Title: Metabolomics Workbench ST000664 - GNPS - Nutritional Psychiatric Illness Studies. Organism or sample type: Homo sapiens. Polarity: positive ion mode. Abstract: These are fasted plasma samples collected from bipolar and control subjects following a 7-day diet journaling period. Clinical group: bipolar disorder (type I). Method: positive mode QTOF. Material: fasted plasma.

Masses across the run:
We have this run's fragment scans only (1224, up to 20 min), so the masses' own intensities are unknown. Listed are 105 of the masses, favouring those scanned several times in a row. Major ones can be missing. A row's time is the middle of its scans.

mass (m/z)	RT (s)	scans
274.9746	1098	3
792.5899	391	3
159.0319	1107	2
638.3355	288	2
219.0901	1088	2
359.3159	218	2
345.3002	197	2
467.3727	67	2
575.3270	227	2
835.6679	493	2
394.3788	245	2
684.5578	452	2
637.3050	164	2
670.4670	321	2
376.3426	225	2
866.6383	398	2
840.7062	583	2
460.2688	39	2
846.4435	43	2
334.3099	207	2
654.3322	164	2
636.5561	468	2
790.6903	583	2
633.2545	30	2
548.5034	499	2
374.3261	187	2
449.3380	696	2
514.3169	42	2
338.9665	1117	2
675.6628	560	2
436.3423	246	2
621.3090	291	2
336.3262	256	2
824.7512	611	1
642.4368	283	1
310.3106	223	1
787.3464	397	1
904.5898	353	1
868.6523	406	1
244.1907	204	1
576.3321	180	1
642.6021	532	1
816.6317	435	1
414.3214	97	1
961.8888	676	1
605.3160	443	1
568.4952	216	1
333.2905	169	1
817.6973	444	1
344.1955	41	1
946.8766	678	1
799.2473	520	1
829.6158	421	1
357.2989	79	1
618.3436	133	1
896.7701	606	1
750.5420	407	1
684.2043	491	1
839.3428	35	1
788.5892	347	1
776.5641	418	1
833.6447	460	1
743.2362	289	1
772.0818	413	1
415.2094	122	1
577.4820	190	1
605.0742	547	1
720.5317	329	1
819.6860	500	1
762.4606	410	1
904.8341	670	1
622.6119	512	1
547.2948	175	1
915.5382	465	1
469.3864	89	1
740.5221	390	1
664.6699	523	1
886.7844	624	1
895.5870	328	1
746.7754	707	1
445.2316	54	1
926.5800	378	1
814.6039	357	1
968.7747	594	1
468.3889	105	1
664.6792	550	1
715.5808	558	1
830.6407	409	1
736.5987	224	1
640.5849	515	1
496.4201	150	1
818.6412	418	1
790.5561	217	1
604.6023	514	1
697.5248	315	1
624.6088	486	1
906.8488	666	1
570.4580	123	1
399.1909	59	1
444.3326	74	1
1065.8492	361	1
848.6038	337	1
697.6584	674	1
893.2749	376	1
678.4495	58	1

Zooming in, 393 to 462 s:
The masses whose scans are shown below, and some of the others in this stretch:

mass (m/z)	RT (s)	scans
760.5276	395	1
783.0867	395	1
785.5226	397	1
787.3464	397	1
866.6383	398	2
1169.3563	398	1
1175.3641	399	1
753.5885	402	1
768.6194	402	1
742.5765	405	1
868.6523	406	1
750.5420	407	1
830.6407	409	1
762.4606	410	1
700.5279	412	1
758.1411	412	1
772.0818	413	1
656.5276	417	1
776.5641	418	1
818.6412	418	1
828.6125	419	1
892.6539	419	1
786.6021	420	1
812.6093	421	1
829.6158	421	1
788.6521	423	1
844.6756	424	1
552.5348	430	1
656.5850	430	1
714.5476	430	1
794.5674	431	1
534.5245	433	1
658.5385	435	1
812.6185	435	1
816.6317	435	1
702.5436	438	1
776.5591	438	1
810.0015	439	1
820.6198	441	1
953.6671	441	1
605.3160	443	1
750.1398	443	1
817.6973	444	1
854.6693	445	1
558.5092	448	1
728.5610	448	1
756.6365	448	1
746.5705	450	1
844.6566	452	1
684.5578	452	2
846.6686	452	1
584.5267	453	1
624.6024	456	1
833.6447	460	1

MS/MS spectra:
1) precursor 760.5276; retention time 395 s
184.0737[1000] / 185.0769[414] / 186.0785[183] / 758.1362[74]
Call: ether phosphatidylcholine; PC O-36:8; C44H74NO7P; [M+H]+.
Annotated peaks:
- m/z 184.0737 C5H15NO4P+

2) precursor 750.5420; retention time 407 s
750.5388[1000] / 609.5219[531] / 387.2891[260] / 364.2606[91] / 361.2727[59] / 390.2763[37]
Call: Formula only (level 4): C43H76NO7P, [M+H]+.
Annotated peaks:
- m/z 750.5388 C43H77NO7P+ (precursor)
- m/z 390.2763 C20H41NO4P+
- m/z 387.2891 C25H39O3+
- m/z 364.2606 C18H39NO4P+
- m/z 361.2727 C23H37O3+

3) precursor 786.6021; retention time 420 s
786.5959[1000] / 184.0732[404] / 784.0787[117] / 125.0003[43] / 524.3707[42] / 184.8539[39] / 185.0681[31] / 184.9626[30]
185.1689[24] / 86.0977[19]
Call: [M+H]+ of PC 36:2, C44H84NO8P (rule-based lipid annotation).
Annotated peaks:
- m/z 786.5959 C44H85NO8P+ (precursor)
- m/z 524.3707 C26H55NO7P+
- m/z 184.0732 C5H15NO4P+
- m/z 125.0003 C2H6O4P+

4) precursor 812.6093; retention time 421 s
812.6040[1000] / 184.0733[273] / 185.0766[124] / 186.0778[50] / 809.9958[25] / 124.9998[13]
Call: Likely the lipid PC 38:4 (C46H84NO8P, [M+H]+). The selected precursor is its M+2 isotope peak.

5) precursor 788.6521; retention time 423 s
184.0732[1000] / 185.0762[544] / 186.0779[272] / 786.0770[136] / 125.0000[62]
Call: [M+H]+ of PC O-37:1, C45H90NO7P (rule-based lipid annotation).
Annotated peaks:
- m/z 184.0732 C5H15NO4P+
- m/z 125.0000 C2H6O4P+

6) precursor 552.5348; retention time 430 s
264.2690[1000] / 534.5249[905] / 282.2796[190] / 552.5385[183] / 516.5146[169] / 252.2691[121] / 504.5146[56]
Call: [M+H]+ of Cer 18:1;O2/17:0, C35H69NO3 (rule-based lipid annotation).
Annotated peaks:
- m/z 552.5385 C35H70NO3+ (precursor)
- m/z 534.5249 C35H68NO2+ (H2O lost)
- m/z 516.5146 C35H66NO+ (2 H2O lost)
- m/z 504.5146 C34H66NO+ (CH4O2 lost)
- m/z 282.2796 C18H36NO+
- m/z 264.2690 C18H34N+
- m/z 252.2691 C17H34N+

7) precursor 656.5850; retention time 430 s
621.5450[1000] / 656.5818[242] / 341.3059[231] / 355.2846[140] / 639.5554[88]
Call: Best ion formula, uncertain: C39H78NO6+.
Annotated peaks:
- m/z 656.5818 C39H78NO6+ (precursor)
- m/z 639.5554 C39H75O6+ (NH3 lost)
- m/z 621.5450 C39H73O5+ (H2O + NH3 lost)
- m/z 355.2846 C21H39O4+
- m/z 341.3059 C21H41O3+

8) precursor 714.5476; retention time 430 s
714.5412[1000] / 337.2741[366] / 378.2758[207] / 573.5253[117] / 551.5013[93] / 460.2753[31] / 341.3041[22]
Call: Best ion formula, uncertain: C40H77NO7P+.
Annotated peaks:
- m/z 714.5412 C40H77NO7P+ (precursor)
- m/z 573.5253 C38H69O3+
- m/z 551.5013 C35H67O4+
- m/z 378.2758 C19H41NO4P+
- m/z 341.3041 C21H41O3+
- m/z 337.2741 C21H37O3+

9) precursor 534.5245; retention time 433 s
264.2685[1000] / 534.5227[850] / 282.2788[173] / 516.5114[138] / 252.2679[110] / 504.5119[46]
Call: Appears at about the same time as scan 6, and the two masses fit one molecule, C35H69NO3, as [M+H]+ there and [M+H-H2O]+ here. So this ion is probably C35H68NO2+.
Annotated peaks:
- m/z 534.5227 C35H68NO2+ (precursor)
- m/z 504.5119 C34H66NO+ (CH2O lost)
- m/z 282.2788 C18H36NO+
- m/z 264.2685 C18H34N+
- m/z 252.2679 C17H34N+

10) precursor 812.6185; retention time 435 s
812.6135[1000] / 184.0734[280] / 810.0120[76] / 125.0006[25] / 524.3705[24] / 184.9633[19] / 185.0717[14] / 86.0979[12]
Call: phosphatidylcholine; PC 38:3; C46H86NO8P; [M+H]+. Sum composition; the individual chains are not resolved.
Annotated peaks:
- m/z 812.6135 C46H87NO8P+ (precursor)
- m/z 524.3705 C26H55NO7P+
- m/z 184.0734 C5H15NO4P+
- m/z 125.0006 C2H6O4P+

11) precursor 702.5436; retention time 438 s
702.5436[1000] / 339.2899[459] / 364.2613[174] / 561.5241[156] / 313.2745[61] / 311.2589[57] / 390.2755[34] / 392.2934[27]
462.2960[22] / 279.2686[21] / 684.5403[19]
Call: Likely formula C39H76NO7P ([M+H]+, ion C39H77NO7P+). Likely class: Glycerophospholipids.
Annotated peaks:
- m/z 702.5436 C39H77NO7P+ (precursor)
- m/z 561.5241 C37H69O3+
- m/z 392.2934 C20H43NO4P+
- m/z 390.2755 C20H41NO4P+
- m/z 364.2613 C18H39NO4P+
- m/z 339.2899 C21H39O3+
- m/z 313.2745 C19H37O3+
- m/z 311.2589 C19H35O3+
- m/z 279.2686 C19H35O+

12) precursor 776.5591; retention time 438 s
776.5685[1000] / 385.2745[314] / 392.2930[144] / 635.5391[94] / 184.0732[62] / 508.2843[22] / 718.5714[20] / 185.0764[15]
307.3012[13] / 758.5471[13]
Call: Formula only (level 4): ion C45H79NO7P+; adduct uncertain.
Annotated peaks:
- m/z 776.5685 C45H79NO7P+ (precursor)
- m/z 758.5471 C45H77NO6P+ (H2O lost)
- m/z 508.2843 C27H43NO6P+
- m/z 392.2930 C20H43NO4P+
- m/z 307.3012 C21H39O+
- m/z 184.0732 C5H15NO4P+

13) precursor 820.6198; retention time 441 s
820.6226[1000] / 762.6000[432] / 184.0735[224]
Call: Lipid: PC O-40:6 (C48H86NO7P, [M+H]+). Sum composition; the individual chains are not resolved.
Annotated peaks:
- m/z 820.6226 C48H87NO7P+ (precursor)
- m/z 184.0735 C5H15NO4P+

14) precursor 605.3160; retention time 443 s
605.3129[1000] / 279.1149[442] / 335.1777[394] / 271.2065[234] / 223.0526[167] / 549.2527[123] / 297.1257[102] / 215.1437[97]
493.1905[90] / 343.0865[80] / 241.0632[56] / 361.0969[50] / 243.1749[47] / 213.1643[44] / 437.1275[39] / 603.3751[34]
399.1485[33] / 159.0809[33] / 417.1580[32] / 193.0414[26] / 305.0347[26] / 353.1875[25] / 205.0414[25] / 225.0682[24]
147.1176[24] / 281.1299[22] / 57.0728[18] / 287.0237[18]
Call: Tentative: Bis (2,4-di-tert-butylphenyl) pentaerythritol diphosphite (C33H50O6P2, [M+H]+), CC(C)(C)c1ccc(OP2OCC3(CO2)COP(Oc2ccc(C(C)(C)C)cc2C(C)(C)C)OC3)c(C(C)(C)C)c1, or a close isomer.
Annotated peaks:
- m/z 605.3129 C33H51O6P2+ (precursor)
- m/z 335.1777 C19H28O3P+
- m/z 279.1149 C15H20O3P+
- m/z 271.2065 C19H27O+
- m/z 243.1749 C17H23O+
- m/z 223.0526 C11H12O3P+
- m/z 215.1437 C15H19O+
- m/z 213.1643 C16H21+
- m/z 159.0809 C11H11O+

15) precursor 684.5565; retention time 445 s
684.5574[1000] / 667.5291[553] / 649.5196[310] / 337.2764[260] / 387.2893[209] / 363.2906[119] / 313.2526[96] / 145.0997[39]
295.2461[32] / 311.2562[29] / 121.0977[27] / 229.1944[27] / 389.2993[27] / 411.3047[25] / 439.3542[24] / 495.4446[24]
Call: The ion is C43H74NO5+.
Annotated peaks:
- m/z 684.5574 C43H74NO5+ (precursor)
- m/z 667.5291 C43H71O5+ (NH3 lost)
- m/z 649.5196 C43H69O4+ (H2O + NH3 lost)
- m/z 387.2893 C25H39O3+
- m/z 363.2906 C23H39O3+
- m/z 313.2526 C22H33O+
- m/z 229.1944 C17H25+

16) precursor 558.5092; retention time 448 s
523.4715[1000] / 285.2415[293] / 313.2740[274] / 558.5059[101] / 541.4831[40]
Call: Level 3: DG 14:0_16:0 | C33H64O5 | [M+NH4]+.
Annotated peaks:
- m/z 558.5059 C33H68NO5+ (precursor)
- m/z 541.4831 C33H65O5+ (NH3 lost)
- m/z 523.4715 C33H63O4+ (H2O + NH3 lost)
- m/z 313.2740 C19H37O3+
- m/z 285.2415 C17H33O3+

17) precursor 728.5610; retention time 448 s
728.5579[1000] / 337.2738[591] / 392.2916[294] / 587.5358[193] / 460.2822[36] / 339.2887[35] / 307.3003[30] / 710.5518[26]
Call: [M+H]+ of PE O-36:3, C41H78NO7P.
Annotated peaks:
- m/z 728.5579 C41H79NO7P+ (precursor)
- m/z 710.5518 C41H77NO6P+ (H2O lost)
- m/z 460.2822 C23H43NO6P+
- m/z 392.2916 C20H43NO4P+
- m/z 339.2887 C21H39O3+
- m/z 337.2738 C21H37O3+
- m/z 307.3003 C21H39O+

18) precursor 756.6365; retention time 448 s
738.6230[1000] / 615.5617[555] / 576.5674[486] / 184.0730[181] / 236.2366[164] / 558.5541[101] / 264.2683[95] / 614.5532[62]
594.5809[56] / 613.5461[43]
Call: Likely formula C44H85NO8 ([M+H]+, ion C44H86NO8+). Likely class: Sphingolipids.
Annotated peaks:
- m/z 738.6230 C44H84NO7+ (H2O lost)
- m/z 594.5809 C38H76NO3+
- m/z 576.5674 C42H72+•
- m/z 264.2683 C18H34N+
- m/z 236.2366 C16H30N+

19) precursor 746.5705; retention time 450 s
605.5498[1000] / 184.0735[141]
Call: The ion is C41H81NO8P+. Likely class: Glycerophospholipids.
Annotated peaks:
- m/z 605.5498 C39H73O4+
- m/z 184.0735 C5H15NO4P+

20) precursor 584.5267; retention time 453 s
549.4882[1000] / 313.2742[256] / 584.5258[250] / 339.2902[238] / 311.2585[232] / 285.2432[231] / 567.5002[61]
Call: DG 32:1, C35H66O5, [M+NH4]+; diacylglycerol by its class-specific fragments.
Annotated peaks:
- m/z 584.5258 C35H70NO5+ (precursor)
- m/z 567.5002 C35H67O5+ (NH3 lost)
- m/z 549.4882 C35H65O4+ (H2O + NH3 lost)
- m/z 339.2902 C21H39O3+
- m/z 313.2742 C19H37O3+
- m/z 311.2585 C19H35O3+
- m/z 285.2432 C17H33O3+

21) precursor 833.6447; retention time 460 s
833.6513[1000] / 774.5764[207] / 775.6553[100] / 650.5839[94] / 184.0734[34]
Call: [M+Na]+ of SM 42:3;O2, C47H91N2O6P.
Annotated peaks:
- m/z 833.6513 C47H91N2NaO6P+ (precursor)
- m/z 774.5764 C44H82NNaO6P+ (C3H9N lost)

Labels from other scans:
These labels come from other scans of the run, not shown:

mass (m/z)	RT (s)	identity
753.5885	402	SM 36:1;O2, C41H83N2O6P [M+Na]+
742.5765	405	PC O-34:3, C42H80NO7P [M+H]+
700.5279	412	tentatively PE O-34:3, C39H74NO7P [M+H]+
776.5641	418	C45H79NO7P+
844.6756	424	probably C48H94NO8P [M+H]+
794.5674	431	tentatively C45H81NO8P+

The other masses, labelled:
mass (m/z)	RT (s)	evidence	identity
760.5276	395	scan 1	PC O-36:8, C44H74NO7P [M+H]+
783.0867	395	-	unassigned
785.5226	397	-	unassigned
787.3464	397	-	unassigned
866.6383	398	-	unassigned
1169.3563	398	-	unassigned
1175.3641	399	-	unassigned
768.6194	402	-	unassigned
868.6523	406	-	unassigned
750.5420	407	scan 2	probably C43H76NO7P [M+H]+
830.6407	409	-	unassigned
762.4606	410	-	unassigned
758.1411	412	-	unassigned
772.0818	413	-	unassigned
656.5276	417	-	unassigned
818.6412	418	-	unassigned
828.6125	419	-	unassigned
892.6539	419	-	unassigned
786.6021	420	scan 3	PC 36:2, C44H84NO8P [M+H]+
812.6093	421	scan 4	perhaps an isotope peak of C46H85NO8P+
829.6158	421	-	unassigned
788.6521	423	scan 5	PC O-37:1, C45H90NO7P [M+H]+
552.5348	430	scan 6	Cer 18:1;O2/17:0, C35H69NO3 [M+H]+
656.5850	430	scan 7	tentatively C39H78NO6+
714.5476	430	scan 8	tentatively C40H77NO7P+
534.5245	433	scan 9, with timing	probably [M+H-H2O]+ of the molecule that gives 552.5348 (Cer 18:1;O2/17:0)
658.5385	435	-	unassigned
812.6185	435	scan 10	PC 38:3, C46H86NO8P [M+H]+
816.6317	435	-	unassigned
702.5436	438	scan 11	probably C39H76NO7P [M+H]+
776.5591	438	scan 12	C45H79NO7P+
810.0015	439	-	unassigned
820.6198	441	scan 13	PC O-40:6, C48H86NO7P [M+H]+
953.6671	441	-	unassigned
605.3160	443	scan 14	tentatively Bis (2,4-di-tert-butylphenyl) pentaerythritol diphosphite or an isomer, C33H50O6P2 [M+H]+, usually a lab contaminant
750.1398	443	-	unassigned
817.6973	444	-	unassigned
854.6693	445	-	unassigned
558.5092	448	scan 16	DG 14:0_16:0, C33H64O5 [M+NH4]+
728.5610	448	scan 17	PE O-36:3, C41H78NO7P [M+H]+
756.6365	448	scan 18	probably C44H85NO8 [M+H]+
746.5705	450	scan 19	C41H81NO8P+
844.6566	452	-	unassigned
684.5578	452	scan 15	C43H74NO5+
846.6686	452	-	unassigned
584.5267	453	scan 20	DG 32:1, C35H66O5 [M+NH4]+
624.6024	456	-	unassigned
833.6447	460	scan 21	SM 42:3;O2, C47H91N2O6P [M+Na]+

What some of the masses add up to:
- At 430 s, 2 masses probably come from one molecule, Cer 18:1;O2/17:0 (C35H69NO3): 552.5348 [M+H]+ and 534.5245 [M+H-H2O]+.